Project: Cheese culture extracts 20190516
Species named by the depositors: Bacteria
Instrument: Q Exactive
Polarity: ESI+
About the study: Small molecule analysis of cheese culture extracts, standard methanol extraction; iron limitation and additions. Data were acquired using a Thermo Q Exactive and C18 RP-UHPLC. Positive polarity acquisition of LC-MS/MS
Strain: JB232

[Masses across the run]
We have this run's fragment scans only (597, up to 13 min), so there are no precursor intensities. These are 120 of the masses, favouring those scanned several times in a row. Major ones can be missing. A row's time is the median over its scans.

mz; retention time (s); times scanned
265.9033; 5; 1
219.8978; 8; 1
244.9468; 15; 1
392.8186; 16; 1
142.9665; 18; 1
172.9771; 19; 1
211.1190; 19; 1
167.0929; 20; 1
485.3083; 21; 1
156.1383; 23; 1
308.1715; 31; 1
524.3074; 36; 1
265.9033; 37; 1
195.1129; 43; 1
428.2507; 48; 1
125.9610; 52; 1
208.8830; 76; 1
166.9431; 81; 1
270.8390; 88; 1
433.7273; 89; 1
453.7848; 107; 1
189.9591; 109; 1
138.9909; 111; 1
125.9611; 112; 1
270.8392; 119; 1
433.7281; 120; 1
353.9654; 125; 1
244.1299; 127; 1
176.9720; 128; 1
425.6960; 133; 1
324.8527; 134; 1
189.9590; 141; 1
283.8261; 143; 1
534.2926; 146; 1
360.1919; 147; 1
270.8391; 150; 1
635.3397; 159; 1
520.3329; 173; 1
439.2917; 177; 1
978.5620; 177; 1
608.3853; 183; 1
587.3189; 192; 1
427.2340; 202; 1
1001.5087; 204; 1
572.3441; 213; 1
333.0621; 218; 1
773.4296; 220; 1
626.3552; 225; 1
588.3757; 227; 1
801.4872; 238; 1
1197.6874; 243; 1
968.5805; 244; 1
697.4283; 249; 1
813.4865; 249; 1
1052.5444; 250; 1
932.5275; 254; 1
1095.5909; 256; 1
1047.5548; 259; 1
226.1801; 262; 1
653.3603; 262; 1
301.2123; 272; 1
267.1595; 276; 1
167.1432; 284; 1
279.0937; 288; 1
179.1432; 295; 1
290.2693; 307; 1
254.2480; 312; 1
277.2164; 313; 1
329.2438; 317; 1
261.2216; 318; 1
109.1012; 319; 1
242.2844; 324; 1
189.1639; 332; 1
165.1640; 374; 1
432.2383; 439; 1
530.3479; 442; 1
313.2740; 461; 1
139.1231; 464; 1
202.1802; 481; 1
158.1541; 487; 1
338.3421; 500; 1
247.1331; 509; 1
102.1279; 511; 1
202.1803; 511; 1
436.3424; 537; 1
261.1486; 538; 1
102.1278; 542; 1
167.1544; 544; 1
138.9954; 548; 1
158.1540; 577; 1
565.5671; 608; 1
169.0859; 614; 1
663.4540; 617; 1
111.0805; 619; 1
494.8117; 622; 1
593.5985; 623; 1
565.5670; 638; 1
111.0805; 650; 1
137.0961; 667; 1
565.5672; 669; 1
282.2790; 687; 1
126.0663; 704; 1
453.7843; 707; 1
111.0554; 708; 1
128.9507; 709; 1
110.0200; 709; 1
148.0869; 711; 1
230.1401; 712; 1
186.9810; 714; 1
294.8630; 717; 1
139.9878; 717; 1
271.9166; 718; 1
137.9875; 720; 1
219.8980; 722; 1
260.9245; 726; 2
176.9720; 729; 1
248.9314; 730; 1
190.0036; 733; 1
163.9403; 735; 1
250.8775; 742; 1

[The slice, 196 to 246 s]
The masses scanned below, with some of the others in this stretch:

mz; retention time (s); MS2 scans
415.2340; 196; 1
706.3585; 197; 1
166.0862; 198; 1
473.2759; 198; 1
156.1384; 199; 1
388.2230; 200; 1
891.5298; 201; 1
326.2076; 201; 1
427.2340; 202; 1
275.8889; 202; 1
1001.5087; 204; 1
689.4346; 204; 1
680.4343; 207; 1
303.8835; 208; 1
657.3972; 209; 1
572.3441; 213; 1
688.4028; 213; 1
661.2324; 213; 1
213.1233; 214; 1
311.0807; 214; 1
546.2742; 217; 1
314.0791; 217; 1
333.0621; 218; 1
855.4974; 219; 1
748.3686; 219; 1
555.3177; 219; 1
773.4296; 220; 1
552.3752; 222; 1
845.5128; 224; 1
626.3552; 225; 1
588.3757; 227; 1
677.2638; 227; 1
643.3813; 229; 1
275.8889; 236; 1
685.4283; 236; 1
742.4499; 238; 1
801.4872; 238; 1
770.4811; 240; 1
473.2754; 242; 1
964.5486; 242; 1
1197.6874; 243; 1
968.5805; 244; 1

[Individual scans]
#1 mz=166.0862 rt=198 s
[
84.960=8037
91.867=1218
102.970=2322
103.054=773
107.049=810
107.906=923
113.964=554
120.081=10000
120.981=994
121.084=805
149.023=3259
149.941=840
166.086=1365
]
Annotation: Ion formula C9H12NO2+; adduct and structure open. A better scan would help confirm this. Some main peaks are unassigned, so the spectrum may be mixed.

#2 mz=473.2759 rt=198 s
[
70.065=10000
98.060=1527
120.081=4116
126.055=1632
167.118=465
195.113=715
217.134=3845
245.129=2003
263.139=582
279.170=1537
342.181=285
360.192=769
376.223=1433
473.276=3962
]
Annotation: Ion C25H37N4O5+, likely [M+H]+ of C25H36N4O5; structure open.
Peaks:
  70.065 = C4H8N+
  98.060 = C5H8NO+
  120.081 = C8H10N+
  126.055 = C6H8NO2+
  167.118 = C9H15N2O+
  195.113 = C10H15N2O2+
  217.134 = C13H17N2O+
  245.129 = C14H17N2O2+
  263.139 = C14H19N2O3+
  279.170 = C15H23N2O3+
  360.192 = C19H26N3O4+
  376.223 = C20H30N3O4+
  473.276 = C25H37N4O5+ (precursor)
Structure candidates for C25H36N4O5 [M+H]+, most likely first:
  0.16 CC(C)CC(NC(=O)C(Cc1ccccc1)NC(=O)C1CCCN1C(=O)C1CCCN1)C(=O)O (in silico)
  0.07 CCC(C)C(NC(=O)C(Cc1ccccc1)NC(=O)C1CCCN1C(=O)C1CCCN1)C(=O)O (in silico)
  0.77 not listed

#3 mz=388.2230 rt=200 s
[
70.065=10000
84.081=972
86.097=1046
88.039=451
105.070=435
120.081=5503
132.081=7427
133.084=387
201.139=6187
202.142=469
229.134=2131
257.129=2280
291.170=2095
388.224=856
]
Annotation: Ion formula probably C21H30N3O4+. Likely class: Carboxylic acids and derivatives.
Peaks:
  70.065 = C4H8N+
  84.081 = C5H10N+
  86.097 = C5H12N+
  88.039 = C3H6NO2+
  105.070 = C8H9+
  120.081 = C8H10N+
  132.081 = C9H10N+
  201.139 = C13H17N2+
  229.134 = C14H17N2O+
  257.129 = C15H17N2O2+
  291.170 = C16H23N2O3+
  388.224 = C21H30N3O4+ (precursor)

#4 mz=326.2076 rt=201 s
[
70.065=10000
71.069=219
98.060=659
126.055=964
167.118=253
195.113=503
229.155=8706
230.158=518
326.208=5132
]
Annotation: Ion formula C16H28N3O4+; adduct and structure open.
Peaks:
  70.065 = C4H8N+
  98.060 = C5H8NO+
  126.055 = C6H8NO2+
  195.113 = C10H15N2O2+
  229.155 = C11H21N2O3+
  326.208 = C16H28N3O4+ (precursor)

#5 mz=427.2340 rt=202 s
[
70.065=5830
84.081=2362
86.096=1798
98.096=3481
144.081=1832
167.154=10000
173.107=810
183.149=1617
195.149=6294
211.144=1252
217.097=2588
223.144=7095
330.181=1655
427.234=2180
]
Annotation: Ion C23H31N4O4+, likely [M+H]+ of C23H30N4O4; structure open.
Peaks:
  70.065 = C4H8N+
  84.081 = C5H10N+
  86.096 = C5H12N+
  98.096 = C6H12N+
  144.081 = C10H10N+
  167.154 = C10H19N2+
  173.107 = C11H13N2+
  183.149 = C10H19N2O+
  195.149 = C11H19N2O+
  211.144 = C11H19N2O2+
  217.097 = C12H13N2O2+
  223.144 = C12H19N2O2+
  330.181 = C18H24N3O3+
  427.234 = C23H31N4O4+ (precursor)

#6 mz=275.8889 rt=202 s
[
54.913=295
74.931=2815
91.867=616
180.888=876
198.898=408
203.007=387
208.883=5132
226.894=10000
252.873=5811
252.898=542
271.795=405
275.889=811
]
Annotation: Reads as inorganic or metal-containing ion.

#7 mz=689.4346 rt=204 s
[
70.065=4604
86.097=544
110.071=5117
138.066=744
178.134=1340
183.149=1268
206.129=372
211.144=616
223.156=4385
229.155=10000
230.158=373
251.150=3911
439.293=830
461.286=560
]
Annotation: [M+H]+ of C34H56N8O7; a weak lead is CC(C)CC(NC(=O)C1CCCN1C(=O)C(CC(C)C)NC(=O)C1CCCN1C(=O)C(CC(C)C)NC(=O)C(N)Cc1cnc[nH]1)C(=O)O or something close to it.
Peaks:
  70.065 = C4H8N+
  86.097 = C5H12N+
  110.071 = C5H8N3+
  138.066 = C6H8N3O+
  178.134 = C10H16N3+
  183.149 = C10H19N2O+
  211.144 = C11H19N2O2+
  223.156 = C11H19N4O+
  229.155 = C11H21N2O3+
  251.150 = C12H19N4O2+
  439.293 = C23H35N8O+
  461.286 = C23H37N6O4+
Structure candidates for C34H56N8O7 [M+H]+, most likely first:
  0.31 CC(C)CC(NC(=O)C1CCCN1C(=O)C(CC(C)C)NC(=O)C1CCCN1C(=O)C(CC(C)C)NC(=O)C(N)Cc1cnc[nH]1)C(=O)O
  0.04 CC(C)CC(N)C(=O)NC(Cc1cnc[nH]1)C(=O)NC(CC(C)C)C(=O)N1CCCC1C(=O)NC(CC(C)C)C(=O)N1CCCC1C(=O)O
  0.65 not listed

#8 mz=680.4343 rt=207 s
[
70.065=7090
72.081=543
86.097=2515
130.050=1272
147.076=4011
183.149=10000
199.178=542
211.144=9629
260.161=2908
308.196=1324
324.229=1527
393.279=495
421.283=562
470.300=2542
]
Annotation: Ion C33H58N7O8+, likely [M+H]+ of C33H57N7O8; structure open.
Peaks:
  70.065 = C4H8N+
  72.081 = C4H10N+
  86.097 = C5H12N+
  130.050 = C5H8NO3+
  147.076 = C5H11N2O3+
  183.149 = C10H19N2O+
  211.144 = C11H19N2O2+
  260.161 = C11H22N3O4+
  308.196 = C14H24N6O2+•
  324.229 = C17H30N3O3+
  393.279 = C27H37O2+

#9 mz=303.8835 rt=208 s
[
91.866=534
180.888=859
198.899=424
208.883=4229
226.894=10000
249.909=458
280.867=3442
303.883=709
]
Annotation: Reads as inorganic or metal-containing ion.

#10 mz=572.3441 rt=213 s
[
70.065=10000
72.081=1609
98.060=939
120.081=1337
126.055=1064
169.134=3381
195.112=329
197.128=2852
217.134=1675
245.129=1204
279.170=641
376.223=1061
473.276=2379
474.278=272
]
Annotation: [M+H]+ of C30H45N5O6; a weak lead is CC(C)CC(NC(=O)C(Cc1ccccc1)NC(=O)C1CCCN1C(=O)C1CCCN1C(=O)C(N)C(C)C)C(=O)O or something close to it. Likely class: Polypeptides.
Peaks:
  70.065 = C4H8N+
  72.081 = C4H10N+
  98.060 = C5H8NO+
  120.081 = C8H10N+
  126.055 = C6H8NO2+
  169.134 = C9H17N2O+
  197.128 = C10H17N2O2+
  217.134 = C13H17N2O+
  245.129 = C14H17N2O2+
  279.170 = C15H23N2O3+
  376.223 = C20H30N3O4+
  473.276 = C25H37N4O5+

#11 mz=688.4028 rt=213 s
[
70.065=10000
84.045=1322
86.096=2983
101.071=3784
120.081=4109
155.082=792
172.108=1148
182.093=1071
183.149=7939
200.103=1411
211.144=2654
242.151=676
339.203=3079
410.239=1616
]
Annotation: Ion C34H54N7O8+, likely [M+H]+ of C34H53N7O8; structure open.
Peaks:
  70.065 = C4H8N+
  84.045 = C4H6NO+
  86.096 = C5H12N+
  101.071 = C4H9N2O+
  120.081 = C8H10N+
  155.082 = C7H11N2O2+
  172.108 = C7H14N3O2+
  182.093 = C8H12N3O2+
  183.149 = C10H19N2O+
  200.103 = C8H14N3O3+
  211.144 = C11H19N2O2+
  242.151 = C11H20N3O3+
  339.203 = C16H27N4O4+
  410.239 = C19H32N5O5+

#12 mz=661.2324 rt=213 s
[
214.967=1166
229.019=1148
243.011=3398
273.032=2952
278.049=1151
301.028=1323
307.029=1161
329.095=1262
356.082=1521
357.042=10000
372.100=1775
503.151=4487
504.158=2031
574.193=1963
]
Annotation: No formula scored well. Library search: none.

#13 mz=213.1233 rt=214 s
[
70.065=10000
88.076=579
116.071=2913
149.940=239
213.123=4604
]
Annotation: [M+H]+ of C10H16N2O3; a weak lead is Pro-Pro, O=C(O)C1CCCN1C(=O)C1CCCN1 or something close to it.
Peaks:
  70.065 = C4H8N+
  88.076 = C4H10NO+
  116.071 = C5H10NO2+
  213.123 = C10H17N2O3+ (precursor)
Structure candidates for C10H16N2O3 [M+H]+, most likely first:
  0.43 Pro-Pro, O=C(O)C1CCCN1C(=O)C1CCCN1
  0.57 not listed

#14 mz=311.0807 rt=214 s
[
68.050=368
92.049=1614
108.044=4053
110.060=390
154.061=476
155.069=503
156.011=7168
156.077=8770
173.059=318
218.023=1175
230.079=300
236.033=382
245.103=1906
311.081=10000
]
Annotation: [M+H]+, C12H14N4O4S, n1c(NS(=O)(=O)c2ccc(N)cc2)cc(OC)nc1OC, Sulfadimethoxine [level 2] Ambiguous: Sulfadoxine (COc1ncnc(NS(=O)(=O)c2ccc(N)cc2)c1OC) fits too.
Peaks:
  92.049 = C6H6N+
  108.044 = C6H6NO+
  110.060 = C6H8NO+
  154.061 = C6H8N3O2+
  156.011 = C6H6NO2S+
  156.077 = C6H10N3O2+
  218.023 = C6H8N3O4S+
  245.103 = C12H13N4O2+
  311.081 = C12H15N4O4S+ (precursor)

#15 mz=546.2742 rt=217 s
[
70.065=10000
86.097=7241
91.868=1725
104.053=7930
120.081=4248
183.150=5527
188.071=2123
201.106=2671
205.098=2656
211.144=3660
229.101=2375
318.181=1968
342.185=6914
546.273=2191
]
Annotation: Ion C27H40N5O5S+, likely [M+H]+ of C27H39N5O5S; structure open.
Peaks:
  70.065 = C4H8N+
  86.097 = C5H12N+
  104.053 = C4H10NS+
  120.081 = C8H10N+
  183.150 = C10H19N2O+
  188.071 = C11H10NO2+
  201.106 = C9H17N2OS+
  205.098 = C11H13N2O2+
  211.144 = C11H19N2O2+
  318.181 = C17H24N3O3+
  546.273 = C27H40N5O5S+ (precursor)
Structure candidates for C27H39N5O5S [M+H]+, most likely first:
  0.08 CSCCC(N)C(=O)N1CCCC1C(=O)NC(CC(C)C)C(=O)NC(Cc1c[nH]c2ccccc12)C(=O)O (in silico)
  0.06 CCC(C)C(NC(=O)C1CCCN1C(=O)C(N)CCSC)C(=O)NC(Cc1c[nH]c2ccccc12)C(=O)O (in silico)
  0.86 not listed

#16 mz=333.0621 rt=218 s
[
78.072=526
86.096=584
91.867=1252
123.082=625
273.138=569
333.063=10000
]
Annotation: Comes out with scan 14, and together they fit one molecule, C12H14N4O4S, as [M+H]+ there and [M+Na]+ here. So this ion is probably C12H14N4NaO4S+.

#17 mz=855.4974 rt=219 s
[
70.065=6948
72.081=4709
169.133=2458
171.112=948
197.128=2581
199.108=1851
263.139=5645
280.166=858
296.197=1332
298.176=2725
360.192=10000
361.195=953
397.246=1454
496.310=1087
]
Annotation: [M+H]+ of C43H66N8O10; a weak lead is CC(C)C(NC(=O)C(NC(=O)C1CCCN1C(=O)C(N)C(C)O)C(C)C)C(=O)NC(C(=O)N1CCCC1C(=O)N1CCCC1C(=O)NC(Cc1ccccc1)C(=O)O)C(C)C or something close to it. Likely class: Polypeptides.
Peaks:
  70.065 = C4H8N+
  72.081 = C4H10N+
  169.133 = C9H17N2O+
  171.112 = C8H15N2O2+
  197.128 = C10H17N2O2+
  199.108 = C9H15N2O3+
  263.139 = C14H19N2O3+
  280.166 = C14H22N3O3+
  296.197 = C15H26N3O3+
  298.176 = C14H24N3O4+
  360.192 = C19H26N3O4+
  397.246 = C20H29N8O+
  496.310 = C19H42N7O8+

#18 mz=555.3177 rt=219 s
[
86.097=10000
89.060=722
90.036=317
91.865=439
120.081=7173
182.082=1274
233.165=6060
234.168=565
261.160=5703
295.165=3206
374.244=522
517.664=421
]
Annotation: Ion C30H43N4O6+, likely [M+H]+ of C30H42N4O6; structure open.
Peaks:
  86.097 = C5H12N+
  120.081 = C8H10N+
  182.082 = C9H12NO3+
  233.165 = C14H21N2O+
  261.160 = C15H21N2O2+
  295.165 = C15H23N2O4+
  374.244 = C21H32N3O3+
Structure candidates for C30H42N4O6 [M+H]+, most likely first:
  0.07 CC(C)CC(NC(=O)C(N)Cc1ccccc1)C(=O)NC(CC(C)C)C(=O)NC(Cc1ccc(O)cc1)C(=O)O (in silico)
  0.04 CCC(C)C(NC(=O)C(N)Cc1ccccc1)C(=O)NC(CC(C)C)C(=O)NC(Cc1ccc(O)cc1)C(=O)O (in silico)
  0.89 not listed

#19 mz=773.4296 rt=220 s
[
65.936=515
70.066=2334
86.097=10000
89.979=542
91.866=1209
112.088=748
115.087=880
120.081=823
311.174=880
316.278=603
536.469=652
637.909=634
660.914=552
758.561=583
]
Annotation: Low-mass fragments fit 120.081 C8H10N+, 115.087 C5H11N2O+, 112.088 C5H10N3+, 86.097 C5H12N+, 70.066 C4H8N+. Often a marker: 86.097 (leucine or isoleucine immonium), 70.066 (proline immonium); isomers are possible. No formula scored well. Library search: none.

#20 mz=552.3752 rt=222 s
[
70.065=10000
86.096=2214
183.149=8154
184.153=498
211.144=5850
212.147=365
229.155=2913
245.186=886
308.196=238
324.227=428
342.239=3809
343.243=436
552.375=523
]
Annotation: [M+H]+ of C28H49N5O6; a weak lead is CC(C)CC(N)C(=O)N1CCCC1C(=O)N1CCCC1C(=O)NC(CC(C)C)C(=O)NC(CC(C)C)C(=O)O or something close to it.
Peaks:
  70.065 = C4H8N+
  86.096 = C5H12N+
  183.149 = C10H19N2O+
  211.144 = C11H19N2O2+
  229.155 = C11H21N2O3+
  245.186 = C12H25N2O3+
  342.239 = C17H32N3O4+
  552.375 = C28H50N5O6+ (precursor)

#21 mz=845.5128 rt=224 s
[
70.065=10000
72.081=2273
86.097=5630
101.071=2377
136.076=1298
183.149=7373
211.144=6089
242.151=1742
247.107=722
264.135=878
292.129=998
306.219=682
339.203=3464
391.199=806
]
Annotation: Ion C42H69N8O10+, likely [M+H]+ of C42H68N8O10; structure open.
Peaks:
  70.065 = C4H8N+
  72.081 = C4H10N+
  86.097 = C5H12N+
  101.071 = C4H9N2O+
  136.076 = C8H10NO+
  183.149 = C10H19N2O+
  211.144 = C11H19N2O2+
  242.151 = C11H20N3O3+
  247.107 = C13H15N2O3+
  264.135 = C13H18N3O3+
  292.129 = C14H18N3O4+
  306.219 = C17H28N3O2+
  339.203 = C16H27N4O4+
  391.199 = C20H23N8O+

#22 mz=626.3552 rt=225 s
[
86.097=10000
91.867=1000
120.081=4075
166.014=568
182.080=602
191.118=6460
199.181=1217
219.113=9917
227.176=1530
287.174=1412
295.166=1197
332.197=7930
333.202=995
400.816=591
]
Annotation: Ion C33H48N5O7+, likely [M+H]+ of C33H47N5O7; structure open.
Peaks:
  86.097 = C5H12N+
  120.081 = C8H10N+
  166.014 = C7H4NO4+
  191.118 = C11H15N2O+
  199.181 = C11H23N2O+
  219.113 = C12H15N2O2+
  227.176 = C12H23N2O2+
  295.166 = C15H23N2O4+
  332.197 = C18H26N3O3+
Structure candidates for C33H47N5O7 [M+H]+, most likely first:
  0.10 CC(C)CC(NC(=O)C(CC(C)C)NC(=O)C(Cc1ccccc1)NC(=O)C(C)N)C(=O)NC(Cc1ccc(O)cc1)C(=O)O (in silico)
  0.90 not listed

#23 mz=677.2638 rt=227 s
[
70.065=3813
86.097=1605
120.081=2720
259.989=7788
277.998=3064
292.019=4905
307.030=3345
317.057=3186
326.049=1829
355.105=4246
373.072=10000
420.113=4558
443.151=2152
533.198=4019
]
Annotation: Low-mass fragments fit 120.081 C8H10N+, 86.097 C5H12N+, 70.065 C4H8N+. Often a marker: 120.081 (phenylalanine immonium), 86.097 (leucine or isoleucine immonium), 70.065 (proline immonium); isomers are possible. No formula scored well. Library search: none.

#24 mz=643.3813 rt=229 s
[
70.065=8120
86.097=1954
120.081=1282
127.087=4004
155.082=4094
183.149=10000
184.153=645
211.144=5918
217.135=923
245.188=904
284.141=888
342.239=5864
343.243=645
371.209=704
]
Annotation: Ion C33H51N6O7+, likely [M+H]+ of C33H50N6O7; structure open.
Peaks:
  70.065 = C4H8N+
  86.097 = C5H12N+
  120.081 = C8H10N+
  127.087 = C6H11N2O+
  155.082 = C7H11N2O2+
  183.149 = C10H19N2O+
  211.144 = C11H19N2O2+
  217.135 = C13H17N2O+
  342.239 = C17H32N3O4+
Structure candidates for C33H50N6O7 [M+H]+, most likely first:
  0.20 CCC(C)C(NC(=O)C(NC(=O)C1CCCN1C(=O)C(Cc1ccccc1)NC(=O)C1CCCN1C(=O)CN)C(C)CC)C(=O)O
  0.08 CCC(C)C(NC(=O)C1CCCN1C(=O)C(Cc1ccccc1)NC(=O)C1CCCN1C(=O)CN)C(=O)NC(CC(C)C)C(=O)O
  0.72 not listed

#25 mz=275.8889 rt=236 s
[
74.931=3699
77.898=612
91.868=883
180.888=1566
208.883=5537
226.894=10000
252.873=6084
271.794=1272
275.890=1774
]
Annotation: Reads as inorganic or metal-containing ion.

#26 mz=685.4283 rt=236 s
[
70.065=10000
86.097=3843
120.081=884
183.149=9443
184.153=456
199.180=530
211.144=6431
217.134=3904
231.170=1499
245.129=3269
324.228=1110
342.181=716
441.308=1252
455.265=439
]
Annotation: Ion C36H57N6O7+, likely [M+H]+ of C36H56N6O7; structure open.
Peaks:
  70.065 = C4H8N+
  86.097 = C5H12N+
  120.081 = C8H10N+
  183.149 = C10H19N2O+
  199.180 = C11H23N2O+
  211.144 = C11H19N2O2+
  217.134 = C13H17N2O+
  231.170 = C11H23N2O3+
  245.129 = C14H17N2O2+
  324.228 = C17H30N3O3+
  342.181 = C19H24N3O3+
  441.308 = C22H41N4O5+
  455.265 = C25H35N4O4+

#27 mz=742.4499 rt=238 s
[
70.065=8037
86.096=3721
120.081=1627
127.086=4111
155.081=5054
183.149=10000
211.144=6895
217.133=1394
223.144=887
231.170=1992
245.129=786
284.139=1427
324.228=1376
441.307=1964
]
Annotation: Ion C38H60N7O8+, likely [M+H]+ of C38H59N7O8; structure open. Likely class: Polypeptides.
Peaks:
  70.065 = C4H8N+
  86.096 = C5H12N+
  120.081 = C8H10N+
  127.086 = C6H11N2O+
  155.081 = C7H11N2O2+
  183.149 = C10H19N2O+
  211.144 = C11H19N2O2+
  217.133 = C13H17N2O+
  223.144 = C12H19N2O2+
  231.170 = C11H23N2O3+
  245.129 = C14H17N2O2+
  284.139 = C16H18N3O2+
  324.228 = C17H30N3O3+
  441.307 = C22H41N4O5+
Structure candidates for C38H59N7O8 [M+H]+, most likely first:
  0.48 CCC(C)C(NC(=O)C(NC(=O)C1CCCN1C(=O)C(Cc1ccccc1)NC(=O)C1CCCN1C(=O)CN)C(C)CC)C(=O)NC(C(=O)O)C(C)C
  0.12 CCC(C)C(NC(=O)C1CCCN1C(=O)C(Cc1ccccc1)NC(=O)C1CCCN1C(=O)CN)C(=O)NC(CC(C)C)C(=O)NC(C(=O)O)C(C)C
  0.40 not listed

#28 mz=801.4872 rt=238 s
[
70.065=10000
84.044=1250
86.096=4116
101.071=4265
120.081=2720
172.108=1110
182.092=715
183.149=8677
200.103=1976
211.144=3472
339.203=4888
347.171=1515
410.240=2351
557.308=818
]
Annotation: Low-mass fragments fit 172.108 C7H14N3O2+, 120.081 C8H10N+, 101.071 C4H9N2O+, 86.096 C5H12N+, 84.044 C4H6NO+, 70.065 C4H8N+. Often a marker: 120.081 (phenylalanine immonium), 86.096 (leucine or isoleucine immonium), 70.065 (proline immonium); isomers are possible. No formula scored well. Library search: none.

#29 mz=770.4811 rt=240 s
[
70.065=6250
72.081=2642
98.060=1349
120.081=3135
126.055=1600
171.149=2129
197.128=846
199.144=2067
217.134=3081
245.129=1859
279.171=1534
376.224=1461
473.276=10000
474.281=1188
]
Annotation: Ion C40H64N7O8+, likely [M+H]+ of C40H63N7O8; structure open.
Peaks:
  70.065 = C4H8N+
  72.081 = C4H10N+
  98.060 = C5H8NO+
  120.081 = C8H10N+
  126.055 = C6H8NO2+
  171.149 = C9H19N2O+
  197.128 = C10H17N2O2+
  199.144 = C10H19N2O2+
  217.134 = C13H17N2O+
  245.129 = C14H17N2O2+
  279.171 = C15H23N2O3+
  473.276 = C25H37N4O5+
Structure candidates for C40H63N7O8 [M+H]+, most likely first:
  0.13 CC(C)CC(NC(=O)C(Cc1ccccc1)NC(=O)C1CCCN1C(=O)C1CCCN1C(=O)C(NC(=O)C(NC(=O)C(N)C(C)C)C(C)C)C(C)C)C(=O)O (in silico)
  0.03 CCC(C)C(NC(=O)C(Cc1ccccc1)NC(=O)C1CCCN1C(=O)C1CCCN1C(=O)C(NC(=O)C(NC(=O)C(N)C(C)C)C(C)C)C(C)C)C(=O)O (in silico)
  0.84 not listed

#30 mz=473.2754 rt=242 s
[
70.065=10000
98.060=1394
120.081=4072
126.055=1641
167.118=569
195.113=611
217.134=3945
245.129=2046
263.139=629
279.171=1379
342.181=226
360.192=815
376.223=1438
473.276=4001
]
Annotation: Ion C25H37N4O5+, likely [M+H]+ of C25H36N4O5; structure open.
Peaks:
  70.065 = C4H8N+
  98.060 = C5H8NO+
  120.081 = C8H10N+
  126.055 = C6H8NO2+
  167.118 = C9H15N2O+
  195.113 = C10H15N2O2+
  217.134 = C13H17N2O+
  245.129 = C14H17N2O2+
  263.139 = C14H19N2O3+
  279.171 = C15H23N2O3+
  360.192 = C19H26N3O4+
  376.223 = C20H30N3O4+
  473.276 = C25H37N4O5+ (precursor)
Structure candidates for C25H36N4O5 [M+H]+, most likely first:
  0.16 CC(C)CC(NC(=O)C(Cc1ccccc1)NC(=O)C1CCCN1C(=O)C1CCCN1)C(=O)O (in silico)
  0.07 CCC(C)C(NC(=O)C(Cc1ccccc1)NC(=O)C1CCCN1C(=O)C1CCCN1)C(=O)O (in silico)
  0.77 not listed

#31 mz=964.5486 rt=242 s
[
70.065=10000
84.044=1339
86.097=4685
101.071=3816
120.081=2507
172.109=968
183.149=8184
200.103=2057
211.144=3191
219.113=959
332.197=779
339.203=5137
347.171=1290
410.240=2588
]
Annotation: Low-mass fragments fit 172.109 C7H14N3O2+, 120.081 C8H10N+, 101.071 C4H9N2O+, 86.097 C5H12N+, 84.044 C4H6NO+, 70.065 C4H8N+. Often a marker: 120.081 (phenylalanine immonium), 86.097 (leucine or isoleucine immonium), 70.065 (proline immonium); isomers are possible. No formula scored well. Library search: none.

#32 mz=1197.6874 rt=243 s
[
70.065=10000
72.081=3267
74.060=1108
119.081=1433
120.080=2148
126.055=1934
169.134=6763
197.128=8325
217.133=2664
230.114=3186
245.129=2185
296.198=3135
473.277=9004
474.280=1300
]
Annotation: Low-mass fragments fit 169.134 C9H17N2O+, 126.055 C6H8NO2+, 120.080 C8H10N+, 119.081 C4H11N2O2+, 74.060 C3H8NO+, 72.081 C4H10N+, 70.065 C4H8N+. Often a marker: 120.080 (phenylalanine immonium), 70.065 (proline immonium); isomers are possible. No formula scored well. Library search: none.

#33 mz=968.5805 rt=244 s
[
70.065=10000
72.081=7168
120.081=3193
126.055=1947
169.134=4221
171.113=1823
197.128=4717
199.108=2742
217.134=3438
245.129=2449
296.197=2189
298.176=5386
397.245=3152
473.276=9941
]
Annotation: [M+H]+ of C49H77N9O11; a weak lead is CC(C)CC(NC(=O)C(Cc1ccccc1)NC(=O)C1CCCN1C(=O)C1CCCN1C(=O)C(NC(=O)C(NC(=O)C(NC(=O)C1CCCN1C(=O)C(N)C(C)O)C(C)C)C(C)C)C(C)C)C(=O)O or something close to it. Likely class: Polypeptides.
Peaks:
  70.065 = C4H8N+
  72.081 = C4H10N+
  120.081 = C8H10N+
  126.055 = C6H8NO2+
  169.134 = C9H17N2O+
  171.113 = C8H15N2O2+
  197.128 = C10H17N2O2+
  199.108 = C9H15N2O3+
  217.134 = C13H17N2O+
  245.129 = C14H17N2O2+
  296.197 = C15H26N3O3+
  298.176 = C14H24N3O4+
Structure candidates for C49H77N9O11 [M+H]+, most likely first:
  0.29 CC(C)CC(NC(=O)C(Cc1ccccc1)NC(=O)C1CCCN1C(=O)C1CCCN1C(=O)C(NC(=O)C(NC(=O)C(NC(=O)C1CCCN1C(=O)C(N)C(C)O)C(C)C)C(C)C)C(C)C)C(=O)O
  0.71 not listed

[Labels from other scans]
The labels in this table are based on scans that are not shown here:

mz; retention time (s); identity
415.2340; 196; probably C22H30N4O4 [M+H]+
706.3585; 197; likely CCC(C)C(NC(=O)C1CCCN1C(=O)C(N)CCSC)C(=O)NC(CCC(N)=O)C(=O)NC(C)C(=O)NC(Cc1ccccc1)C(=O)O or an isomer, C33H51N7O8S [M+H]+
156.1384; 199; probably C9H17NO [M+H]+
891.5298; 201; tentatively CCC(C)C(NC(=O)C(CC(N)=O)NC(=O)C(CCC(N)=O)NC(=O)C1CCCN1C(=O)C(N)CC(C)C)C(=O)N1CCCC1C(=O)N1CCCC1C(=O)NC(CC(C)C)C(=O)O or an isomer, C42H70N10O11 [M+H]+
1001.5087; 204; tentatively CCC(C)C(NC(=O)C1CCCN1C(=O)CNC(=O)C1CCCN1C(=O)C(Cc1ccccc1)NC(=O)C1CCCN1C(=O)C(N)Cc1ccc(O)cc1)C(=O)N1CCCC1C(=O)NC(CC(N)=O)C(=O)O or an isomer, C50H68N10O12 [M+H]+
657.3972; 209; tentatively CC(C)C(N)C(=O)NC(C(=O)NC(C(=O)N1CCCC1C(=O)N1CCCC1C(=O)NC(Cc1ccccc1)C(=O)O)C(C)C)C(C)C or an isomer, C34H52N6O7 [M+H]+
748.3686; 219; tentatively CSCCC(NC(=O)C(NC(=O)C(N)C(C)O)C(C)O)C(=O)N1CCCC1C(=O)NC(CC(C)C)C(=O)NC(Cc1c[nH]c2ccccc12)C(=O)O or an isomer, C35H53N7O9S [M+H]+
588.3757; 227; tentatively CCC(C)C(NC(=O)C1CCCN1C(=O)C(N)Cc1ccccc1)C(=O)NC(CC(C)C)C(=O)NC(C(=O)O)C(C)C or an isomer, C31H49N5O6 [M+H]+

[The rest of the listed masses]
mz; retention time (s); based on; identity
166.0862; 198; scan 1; probably C9H12NO2+ (the spectrum may be mixed)
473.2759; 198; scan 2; probably C25H36N4O5 [M+H]+
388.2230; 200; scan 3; tentatively C21H30N3O4+
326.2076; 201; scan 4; C16H28N3O4+
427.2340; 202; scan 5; probably C23H30N4O4 [M+H]+
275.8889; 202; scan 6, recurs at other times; probably an inorganic or metal-containing ion (perhaps background, or a peak's tail)
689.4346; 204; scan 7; tentatively CC(C)CC(NC(=O)C1CCCN1C(=O)C(CC(C)C)NC(=O)C1CCCN1C(=O)C(CC(C)C)NC(=O)C(N)Cc1cnc[nH]1)C(=O)O or an isomer, C34H56N8O7 [M+H]+
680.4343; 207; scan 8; probably C33H57N7O8 [M+H]+
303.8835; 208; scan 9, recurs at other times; probably an inorganic or metal-containing ion (perhaps background, or a peak's tail)
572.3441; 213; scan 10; tentatively CC(C)CC(NC(=O)C(Cc1ccccc1)NC(=O)C1CCCN1C(=O)C1CCCN1C(=O)C(N)C(C)C)C(=O)O or an isomer, C30H45N5O6 [M+H]+
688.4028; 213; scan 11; probably C34H53N7O8 [M+H]+
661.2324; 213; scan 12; unlabelled
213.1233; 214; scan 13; tentatively Pro-Pro or an isomer, C10H16N2O3 [M+H]+
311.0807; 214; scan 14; putatively Sulfadimethoxine or an isomer, C12H14N4O4S [M+H]+, often an added standard
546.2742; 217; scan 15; probably C27H39N5O5S [M+H]+
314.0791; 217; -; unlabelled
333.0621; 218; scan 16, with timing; probably [M+Na]+ of the molecule that gives 311.0807 (putatively Sulfadimethoxine or an isomer), often an added standard
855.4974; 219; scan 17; tentatively CC(C)C(NC(=O)C(NC(=O)C1CCCN1C(=O)C(N)C(C)O)C(C)C)C(=O)NC(C(=O)N1CCCC1C(=O)N1CCCC1C(=O)NC(Cc1ccccc1)C(=O)O)C(C)C or an isomer, C43H66N8O10 [M+H]+
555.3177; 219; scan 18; probably C30H42N4O6 [M+H]+
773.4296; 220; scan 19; unlabelled
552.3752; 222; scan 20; tentatively CC(C)CC(N)C(=O)N1CCCC1C(=O)N1CCCC1C(=O)NC(CC(C)C)C(=O)NC(CC(C)C)C(=O)O or an isomer, C28H49N5O6 [M+H]+
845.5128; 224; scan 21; probably C42H68N8O10 [M+H]+
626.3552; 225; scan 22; probably C33H47N5O7 [M+H]+
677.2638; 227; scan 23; unlabelled
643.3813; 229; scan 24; probably C33H50N6O7 [M+H]+
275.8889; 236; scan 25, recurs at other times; probably an inorganic or metal-containing ion (perhaps background, or a peak's tail)
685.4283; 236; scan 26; probably C36H56N6O7 [M+H]+
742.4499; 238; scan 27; probably C38H59N7O8 [M+H]+
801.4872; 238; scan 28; unlabelled
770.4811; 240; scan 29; probably C40H63N7O8 [M+H]+
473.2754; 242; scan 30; probably C25H36N4O5 [M+H]+
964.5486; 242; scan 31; unlabelled
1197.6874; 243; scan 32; unlabelled
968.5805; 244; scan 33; tentatively CC(C)CC(NC(=O)C(Cc1ccccc1)NC(=O)C1CCCN1C(=O)C1CCCN1C(=O)C(NC(=O)C(NC(=O)C(NC(=O)C1CCCN1C(=O)C(N)C(C)O)C(C)C)C(C)C)C(C)C)C(=O)O or an isomer, C49H77N9O11 [M+H]+

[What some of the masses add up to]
- At 214 s, 2 masses probably come from one molecule, putatively Sulfadimethoxine or an isomer (C12H14N4O4S), often an added standard: 311.0807 [M+H]+ and 333.0621 [M+Na]+.